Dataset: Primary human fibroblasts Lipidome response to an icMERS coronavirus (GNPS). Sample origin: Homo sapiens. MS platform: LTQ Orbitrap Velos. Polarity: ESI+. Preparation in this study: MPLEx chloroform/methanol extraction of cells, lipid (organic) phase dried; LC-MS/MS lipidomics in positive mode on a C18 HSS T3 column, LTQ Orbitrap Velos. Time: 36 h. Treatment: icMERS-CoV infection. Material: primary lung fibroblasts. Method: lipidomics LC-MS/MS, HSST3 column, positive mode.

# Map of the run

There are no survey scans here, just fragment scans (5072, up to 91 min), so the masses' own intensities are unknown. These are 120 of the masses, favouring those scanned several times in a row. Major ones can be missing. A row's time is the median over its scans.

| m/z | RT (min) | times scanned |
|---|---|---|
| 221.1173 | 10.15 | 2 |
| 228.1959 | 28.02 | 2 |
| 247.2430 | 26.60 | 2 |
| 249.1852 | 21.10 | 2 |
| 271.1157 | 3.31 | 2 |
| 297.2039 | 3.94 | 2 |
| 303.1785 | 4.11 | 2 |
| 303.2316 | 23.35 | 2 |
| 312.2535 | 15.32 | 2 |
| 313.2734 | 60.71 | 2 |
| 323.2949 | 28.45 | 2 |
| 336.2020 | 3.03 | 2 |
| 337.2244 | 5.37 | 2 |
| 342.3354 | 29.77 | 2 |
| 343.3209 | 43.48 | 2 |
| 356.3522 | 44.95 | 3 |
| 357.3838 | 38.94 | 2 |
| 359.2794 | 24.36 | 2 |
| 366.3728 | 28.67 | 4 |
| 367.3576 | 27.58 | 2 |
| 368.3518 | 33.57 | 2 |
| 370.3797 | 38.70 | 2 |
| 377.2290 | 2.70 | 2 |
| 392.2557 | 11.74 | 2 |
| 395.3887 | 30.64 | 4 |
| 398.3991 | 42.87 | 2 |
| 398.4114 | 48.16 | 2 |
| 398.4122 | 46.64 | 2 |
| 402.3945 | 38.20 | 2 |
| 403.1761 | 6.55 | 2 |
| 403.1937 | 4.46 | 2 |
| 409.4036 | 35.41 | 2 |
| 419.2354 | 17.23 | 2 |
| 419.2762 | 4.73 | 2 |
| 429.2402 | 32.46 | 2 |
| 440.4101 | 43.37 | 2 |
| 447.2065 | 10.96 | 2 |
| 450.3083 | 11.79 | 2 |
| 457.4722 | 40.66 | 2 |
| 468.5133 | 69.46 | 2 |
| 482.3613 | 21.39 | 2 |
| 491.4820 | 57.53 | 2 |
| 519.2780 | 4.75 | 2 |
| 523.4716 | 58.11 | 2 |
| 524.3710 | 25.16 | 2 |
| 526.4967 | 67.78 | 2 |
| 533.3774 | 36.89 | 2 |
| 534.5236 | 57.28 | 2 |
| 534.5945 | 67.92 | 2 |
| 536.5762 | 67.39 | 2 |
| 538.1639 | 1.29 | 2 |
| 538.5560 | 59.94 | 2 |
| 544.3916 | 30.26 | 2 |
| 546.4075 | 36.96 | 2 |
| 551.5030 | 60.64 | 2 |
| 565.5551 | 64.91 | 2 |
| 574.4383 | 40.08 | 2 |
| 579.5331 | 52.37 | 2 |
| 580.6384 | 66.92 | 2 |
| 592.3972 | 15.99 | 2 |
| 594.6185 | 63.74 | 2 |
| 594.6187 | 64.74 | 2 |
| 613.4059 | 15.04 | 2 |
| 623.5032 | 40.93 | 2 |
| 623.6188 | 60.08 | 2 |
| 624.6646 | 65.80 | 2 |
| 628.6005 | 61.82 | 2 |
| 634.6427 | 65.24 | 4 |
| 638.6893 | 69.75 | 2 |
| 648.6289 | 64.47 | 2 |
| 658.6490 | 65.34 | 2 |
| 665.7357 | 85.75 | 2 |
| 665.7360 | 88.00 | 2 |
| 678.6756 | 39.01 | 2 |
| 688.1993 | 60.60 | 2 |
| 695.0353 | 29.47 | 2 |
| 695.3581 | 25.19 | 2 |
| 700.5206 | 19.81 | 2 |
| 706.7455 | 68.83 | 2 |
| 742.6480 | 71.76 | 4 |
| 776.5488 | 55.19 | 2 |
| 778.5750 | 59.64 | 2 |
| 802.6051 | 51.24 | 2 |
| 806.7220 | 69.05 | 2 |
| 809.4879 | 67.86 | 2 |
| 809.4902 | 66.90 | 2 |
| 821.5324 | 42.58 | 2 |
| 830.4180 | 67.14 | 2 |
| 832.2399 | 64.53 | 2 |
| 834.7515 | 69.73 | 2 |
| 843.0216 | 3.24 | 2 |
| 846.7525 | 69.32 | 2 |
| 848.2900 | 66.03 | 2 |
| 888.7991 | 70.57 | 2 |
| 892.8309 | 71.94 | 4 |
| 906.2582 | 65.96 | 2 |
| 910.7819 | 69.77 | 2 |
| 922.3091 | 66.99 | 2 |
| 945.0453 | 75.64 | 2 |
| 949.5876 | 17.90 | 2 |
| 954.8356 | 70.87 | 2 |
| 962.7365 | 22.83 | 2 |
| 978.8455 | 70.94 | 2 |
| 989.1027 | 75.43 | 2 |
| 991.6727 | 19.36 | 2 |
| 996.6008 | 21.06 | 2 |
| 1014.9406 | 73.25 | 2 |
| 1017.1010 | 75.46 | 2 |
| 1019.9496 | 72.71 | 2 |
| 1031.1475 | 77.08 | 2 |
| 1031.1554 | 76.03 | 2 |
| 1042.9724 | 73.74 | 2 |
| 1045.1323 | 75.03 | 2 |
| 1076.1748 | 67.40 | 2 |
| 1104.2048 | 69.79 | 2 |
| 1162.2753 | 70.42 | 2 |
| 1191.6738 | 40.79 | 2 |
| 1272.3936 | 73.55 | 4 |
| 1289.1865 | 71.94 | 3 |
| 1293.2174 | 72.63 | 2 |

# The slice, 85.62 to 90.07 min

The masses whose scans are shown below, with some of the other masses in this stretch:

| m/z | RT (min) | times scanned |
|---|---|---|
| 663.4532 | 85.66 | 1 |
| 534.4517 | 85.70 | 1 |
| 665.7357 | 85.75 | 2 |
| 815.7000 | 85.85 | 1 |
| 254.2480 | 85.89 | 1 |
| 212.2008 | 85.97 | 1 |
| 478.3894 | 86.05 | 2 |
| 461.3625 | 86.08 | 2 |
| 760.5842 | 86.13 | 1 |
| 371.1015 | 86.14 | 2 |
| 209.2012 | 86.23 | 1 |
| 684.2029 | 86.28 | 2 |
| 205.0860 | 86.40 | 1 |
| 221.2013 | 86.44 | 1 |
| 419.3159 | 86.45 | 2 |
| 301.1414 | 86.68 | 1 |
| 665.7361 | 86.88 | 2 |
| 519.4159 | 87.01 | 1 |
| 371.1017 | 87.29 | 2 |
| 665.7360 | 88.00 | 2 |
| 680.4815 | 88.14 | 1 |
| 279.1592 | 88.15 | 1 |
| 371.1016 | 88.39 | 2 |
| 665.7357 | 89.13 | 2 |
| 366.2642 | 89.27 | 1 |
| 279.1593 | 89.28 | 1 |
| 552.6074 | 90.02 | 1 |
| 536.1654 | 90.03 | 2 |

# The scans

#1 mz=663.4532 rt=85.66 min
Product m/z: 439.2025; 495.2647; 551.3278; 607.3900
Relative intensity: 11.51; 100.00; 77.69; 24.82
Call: Likely Tris(2,4-di-tert-butylphenyl)phosphate, CC(C)(C)c1ccc(OP(=O)(Oc2ccc(C(C)(C)C)cc2C(C)(C)C)Oc2ccc(C(C)(C)C)cc2C(C)(C)C)c(C(C)(C)C)c1 or a close isomer (C42H63O4P, [M+H]+).
Peaks: m/z 607.3900 C38H56O4P+ (C4H8 lost); m/z 551.3278 C34H48O4P+ (C8H16 lost); m/z 495.2647 C30H40O4P+ (C12H24 lost); m/z 439.2025 C26H32O4P+
Ranked candidates for C42H63O4P [M+H]+: Tris(2,4-di-tert-butylphenyl)phosphate, CC(C)(C)c1ccc(OP(=O)(Oc2ccc(C(C)(C)C)cc2C(C)(C)C)Oc2ccc(C(C)(C)C)cc2C(C)(C)C)c(C(C)(C)C)c1, p=49%; tris(3,5-ditert-butylphenyl) phosphate, CC(C)(C)c1cc(OP(=O)(Oc2cc(C(C)(C)C)cc(C(C)(C)C)c2)Oc2cc(C(C)(C)C)cc(C(C)(C)C)c2)cc(C(C)(C)C)c1, p=4%; something else, p=47%

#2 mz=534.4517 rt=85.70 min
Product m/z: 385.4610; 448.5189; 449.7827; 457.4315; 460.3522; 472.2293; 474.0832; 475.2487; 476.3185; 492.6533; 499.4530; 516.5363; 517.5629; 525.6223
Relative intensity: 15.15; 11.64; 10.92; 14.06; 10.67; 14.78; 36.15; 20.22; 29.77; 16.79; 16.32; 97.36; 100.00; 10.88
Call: Tentative composition C33H60NO4+. This scan alone may not settle the call.

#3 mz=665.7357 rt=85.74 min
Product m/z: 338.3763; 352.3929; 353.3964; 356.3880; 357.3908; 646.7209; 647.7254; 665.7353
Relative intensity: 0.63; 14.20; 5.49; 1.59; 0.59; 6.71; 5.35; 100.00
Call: Reads as inorganic or metal-containing ion. This scan alone may not settle the call.

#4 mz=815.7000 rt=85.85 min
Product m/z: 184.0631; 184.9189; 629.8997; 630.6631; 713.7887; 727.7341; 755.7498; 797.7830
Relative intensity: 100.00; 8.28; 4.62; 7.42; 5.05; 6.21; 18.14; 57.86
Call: Tentative composition C47H96N2O6P+.

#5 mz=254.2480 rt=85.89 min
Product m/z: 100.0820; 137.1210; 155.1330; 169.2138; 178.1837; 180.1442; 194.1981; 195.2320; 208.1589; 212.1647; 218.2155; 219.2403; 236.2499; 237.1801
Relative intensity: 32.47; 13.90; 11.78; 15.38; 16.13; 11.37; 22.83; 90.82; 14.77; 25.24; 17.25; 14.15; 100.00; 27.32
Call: Tentative composition C16H32NO+. This scan alone may not settle the call. Much of the strong signal is not assigned to this ion.

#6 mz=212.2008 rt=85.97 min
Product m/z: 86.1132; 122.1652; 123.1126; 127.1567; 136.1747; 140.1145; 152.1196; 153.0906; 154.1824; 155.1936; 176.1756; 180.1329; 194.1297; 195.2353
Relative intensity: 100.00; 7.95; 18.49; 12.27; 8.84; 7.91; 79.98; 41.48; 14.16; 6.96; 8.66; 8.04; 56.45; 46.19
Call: Tentative composition C13H26NO+. Much of the strong signal is not assigned to this ion.

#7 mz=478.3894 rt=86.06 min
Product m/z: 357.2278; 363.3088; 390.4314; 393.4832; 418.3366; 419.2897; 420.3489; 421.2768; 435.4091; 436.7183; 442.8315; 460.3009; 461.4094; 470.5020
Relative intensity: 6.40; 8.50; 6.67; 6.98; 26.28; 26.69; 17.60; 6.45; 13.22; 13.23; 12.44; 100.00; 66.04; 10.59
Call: Tentative composition C29H52NO4+.

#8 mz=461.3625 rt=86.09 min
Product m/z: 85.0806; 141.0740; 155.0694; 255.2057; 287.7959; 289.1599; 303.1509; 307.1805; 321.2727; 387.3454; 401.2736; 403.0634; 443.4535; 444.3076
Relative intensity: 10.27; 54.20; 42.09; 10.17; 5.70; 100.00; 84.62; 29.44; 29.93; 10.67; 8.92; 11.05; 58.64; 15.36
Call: The ion is C29H49O4+. This scan alone may not settle the call. Much of the strong signal is not assigned to this ion.

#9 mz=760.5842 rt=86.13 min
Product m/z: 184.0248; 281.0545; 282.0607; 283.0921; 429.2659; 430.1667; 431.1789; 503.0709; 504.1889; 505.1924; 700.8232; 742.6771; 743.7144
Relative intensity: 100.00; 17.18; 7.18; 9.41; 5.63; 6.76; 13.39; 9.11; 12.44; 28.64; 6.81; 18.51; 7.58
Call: Tentatively the lipid PC 34:1 (C42H83NO8P, [M]+).
Peaks: m/z 283.0921 C10H20O7P+; m/z 184.0248 C7H6NO5+

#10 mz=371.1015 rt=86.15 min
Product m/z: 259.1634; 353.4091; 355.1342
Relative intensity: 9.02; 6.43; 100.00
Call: Reads as siloxane background ion. This scan alone may not settle the call.

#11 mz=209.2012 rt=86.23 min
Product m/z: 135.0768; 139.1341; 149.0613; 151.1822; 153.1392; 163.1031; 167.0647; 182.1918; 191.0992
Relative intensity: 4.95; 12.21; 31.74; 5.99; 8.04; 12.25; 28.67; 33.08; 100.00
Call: The ion is C13H25N2+. This scan alone may not settle the call. Much of the strong signal is not assigned to this ion.

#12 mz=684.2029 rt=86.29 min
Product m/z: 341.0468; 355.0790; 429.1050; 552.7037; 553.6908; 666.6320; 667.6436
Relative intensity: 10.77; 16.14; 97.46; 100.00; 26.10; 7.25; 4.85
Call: Reads as siloxane background ion. This scan alone may not settle the call.

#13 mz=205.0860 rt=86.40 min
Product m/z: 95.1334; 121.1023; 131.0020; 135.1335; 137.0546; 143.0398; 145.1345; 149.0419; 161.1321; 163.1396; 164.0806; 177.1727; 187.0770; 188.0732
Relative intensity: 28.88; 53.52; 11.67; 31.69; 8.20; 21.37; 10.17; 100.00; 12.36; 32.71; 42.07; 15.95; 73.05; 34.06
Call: Tentative composition C12H13O3+. This scan alone may not settle the call. Much of the strong signal is not assigned to this ion.

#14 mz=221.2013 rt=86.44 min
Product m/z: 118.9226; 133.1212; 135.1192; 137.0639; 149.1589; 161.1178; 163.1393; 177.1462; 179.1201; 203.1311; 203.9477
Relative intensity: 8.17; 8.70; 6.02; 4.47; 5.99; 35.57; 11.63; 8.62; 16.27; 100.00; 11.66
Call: Unknown.

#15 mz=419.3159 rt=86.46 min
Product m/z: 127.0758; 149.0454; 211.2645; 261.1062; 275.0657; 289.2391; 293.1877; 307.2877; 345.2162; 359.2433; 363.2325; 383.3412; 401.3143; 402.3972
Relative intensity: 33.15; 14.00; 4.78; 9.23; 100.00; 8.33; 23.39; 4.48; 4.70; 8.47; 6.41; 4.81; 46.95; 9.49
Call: Tentative composition C26H43O4+. This scan alone may not settle the call. Much of the strong signal is not assigned to this ion.

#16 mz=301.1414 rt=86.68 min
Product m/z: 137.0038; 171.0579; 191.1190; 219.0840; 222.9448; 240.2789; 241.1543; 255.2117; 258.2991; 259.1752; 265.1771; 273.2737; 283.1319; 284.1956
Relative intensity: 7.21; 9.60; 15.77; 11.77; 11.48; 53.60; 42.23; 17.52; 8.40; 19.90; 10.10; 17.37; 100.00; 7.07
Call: Tentative composition C16H22NaO4+. Another ion of the same compound would help confirm this.

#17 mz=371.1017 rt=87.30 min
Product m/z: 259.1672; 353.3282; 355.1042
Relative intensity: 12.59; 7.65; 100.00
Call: Reads as siloxane background ion. This scan alone may not settle the call.

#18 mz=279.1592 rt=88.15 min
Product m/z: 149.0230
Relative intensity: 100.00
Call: [M+H]+ of C16H22O4; a weak lead is Dibutyl phthalate, CCCCOC(=O)c1ccccc1C(=O)OCCCC or something close to it.
Peaks: m/z 149.0230 C8H5O3+ (C8H18O lost)

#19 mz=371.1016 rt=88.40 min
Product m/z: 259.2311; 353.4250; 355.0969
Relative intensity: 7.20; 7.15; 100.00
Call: Reads as siloxane background ion. This scan alone may not settle the call.

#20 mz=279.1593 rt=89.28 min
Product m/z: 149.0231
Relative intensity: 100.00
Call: [M+H]+ of C16H22O4; a weak lead is Dibutyl phthalate, CCCCOC(=O)c1ccccc1C(=O)OCCCC or something close to it.
Peaks: m/z 149.0231 C8H5O3+ (C8H18O lost)

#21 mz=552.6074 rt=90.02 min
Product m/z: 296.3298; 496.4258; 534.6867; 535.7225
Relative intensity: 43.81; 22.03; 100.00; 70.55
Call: Tentative composition C37H78NO+.

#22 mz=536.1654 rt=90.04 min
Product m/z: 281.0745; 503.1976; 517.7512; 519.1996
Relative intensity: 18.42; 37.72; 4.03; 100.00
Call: Reads as siloxane background ion. This scan alone may not settle the call.

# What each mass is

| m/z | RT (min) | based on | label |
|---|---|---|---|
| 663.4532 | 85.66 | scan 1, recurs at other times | likely Tris(2,4-di-tert-butylphenyl)phosphate or an isomer, C42H63O4P [M+H]+, usually a lab contaminant (perhaps background, or a peak's tail) |
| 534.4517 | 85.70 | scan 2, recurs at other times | tentatively C33H60NO4+ (perhaps background, or a peak's tail) |
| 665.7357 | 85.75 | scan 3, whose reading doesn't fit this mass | unassigned |
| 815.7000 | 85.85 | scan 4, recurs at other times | tentatively C47H96N2O6P+ (perhaps background, or a peak's tail) |
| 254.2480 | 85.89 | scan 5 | tentatively C16H32NO+ (the spectrum may be mixed) |
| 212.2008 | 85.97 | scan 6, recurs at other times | tentatively C13H26NO+ (the spectrum may be mixed) (perhaps background, or a peak's tail) |
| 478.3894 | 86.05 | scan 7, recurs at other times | tentatively C29H52NO4+ (perhaps background, or a peak's tail) |
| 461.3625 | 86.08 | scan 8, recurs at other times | probably C29H49O4+ (the spectrum may be mixed) (perhaps background, or a peak's tail) |
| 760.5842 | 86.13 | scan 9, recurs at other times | tentatively PC 34:1, C42H83NO8P [M]+ (perhaps background, or a peak's tail) |
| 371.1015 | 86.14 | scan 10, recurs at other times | probably a siloxane background ion (perhaps background, or a peak's tail) |
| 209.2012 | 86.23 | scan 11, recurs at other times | probably C13H25N2+ (the spectrum may be mixed) (perhaps background, or a peak's tail) |
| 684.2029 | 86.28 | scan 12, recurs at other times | probably a siloxane background ion (perhaps background, or a peak's tail) |
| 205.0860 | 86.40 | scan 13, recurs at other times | tentatively C12H13O3+ (the spectrum may be mixed) (perhaps background, or a peak's tail) |
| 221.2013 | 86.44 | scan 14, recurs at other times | unassigned (perhaps background, or a peak's tail) |
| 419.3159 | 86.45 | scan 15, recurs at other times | tentatively C26H43O4+ (the spectrum may be mixed) (perhaps background, or a peak's tail) |
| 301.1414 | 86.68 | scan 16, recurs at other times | tentatively C16H22NaO4+ (perhaps background, or a peak's tail) |
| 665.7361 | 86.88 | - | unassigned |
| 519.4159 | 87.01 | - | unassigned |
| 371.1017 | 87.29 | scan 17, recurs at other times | probably a siloxane background ion (perhaps background, or a peak's tail) |
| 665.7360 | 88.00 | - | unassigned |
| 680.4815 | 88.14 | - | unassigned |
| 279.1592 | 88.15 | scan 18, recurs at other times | tentatively Dibutyl phthalate or an isomer, C16H22O4 [M+H]+, usually a lab contaminant (perhaps background, or a peak's tail) |
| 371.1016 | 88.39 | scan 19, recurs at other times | probably a siloxane background ion (perhaps background, or a peak's tail) |
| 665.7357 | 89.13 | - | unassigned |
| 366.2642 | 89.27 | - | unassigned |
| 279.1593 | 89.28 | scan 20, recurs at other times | tentatively Dibutyl phthalate or an isomer, C16H22O4 [M+H]+, usually a lab contaminant (perhaps background, or a peak's tail) |
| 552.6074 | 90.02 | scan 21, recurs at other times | tentatively C37H78NO+ (perhaps background, or a peak's tail) |
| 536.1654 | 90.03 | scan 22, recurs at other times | probably a siloxane background ion (perhaps background, or a peak's tail) |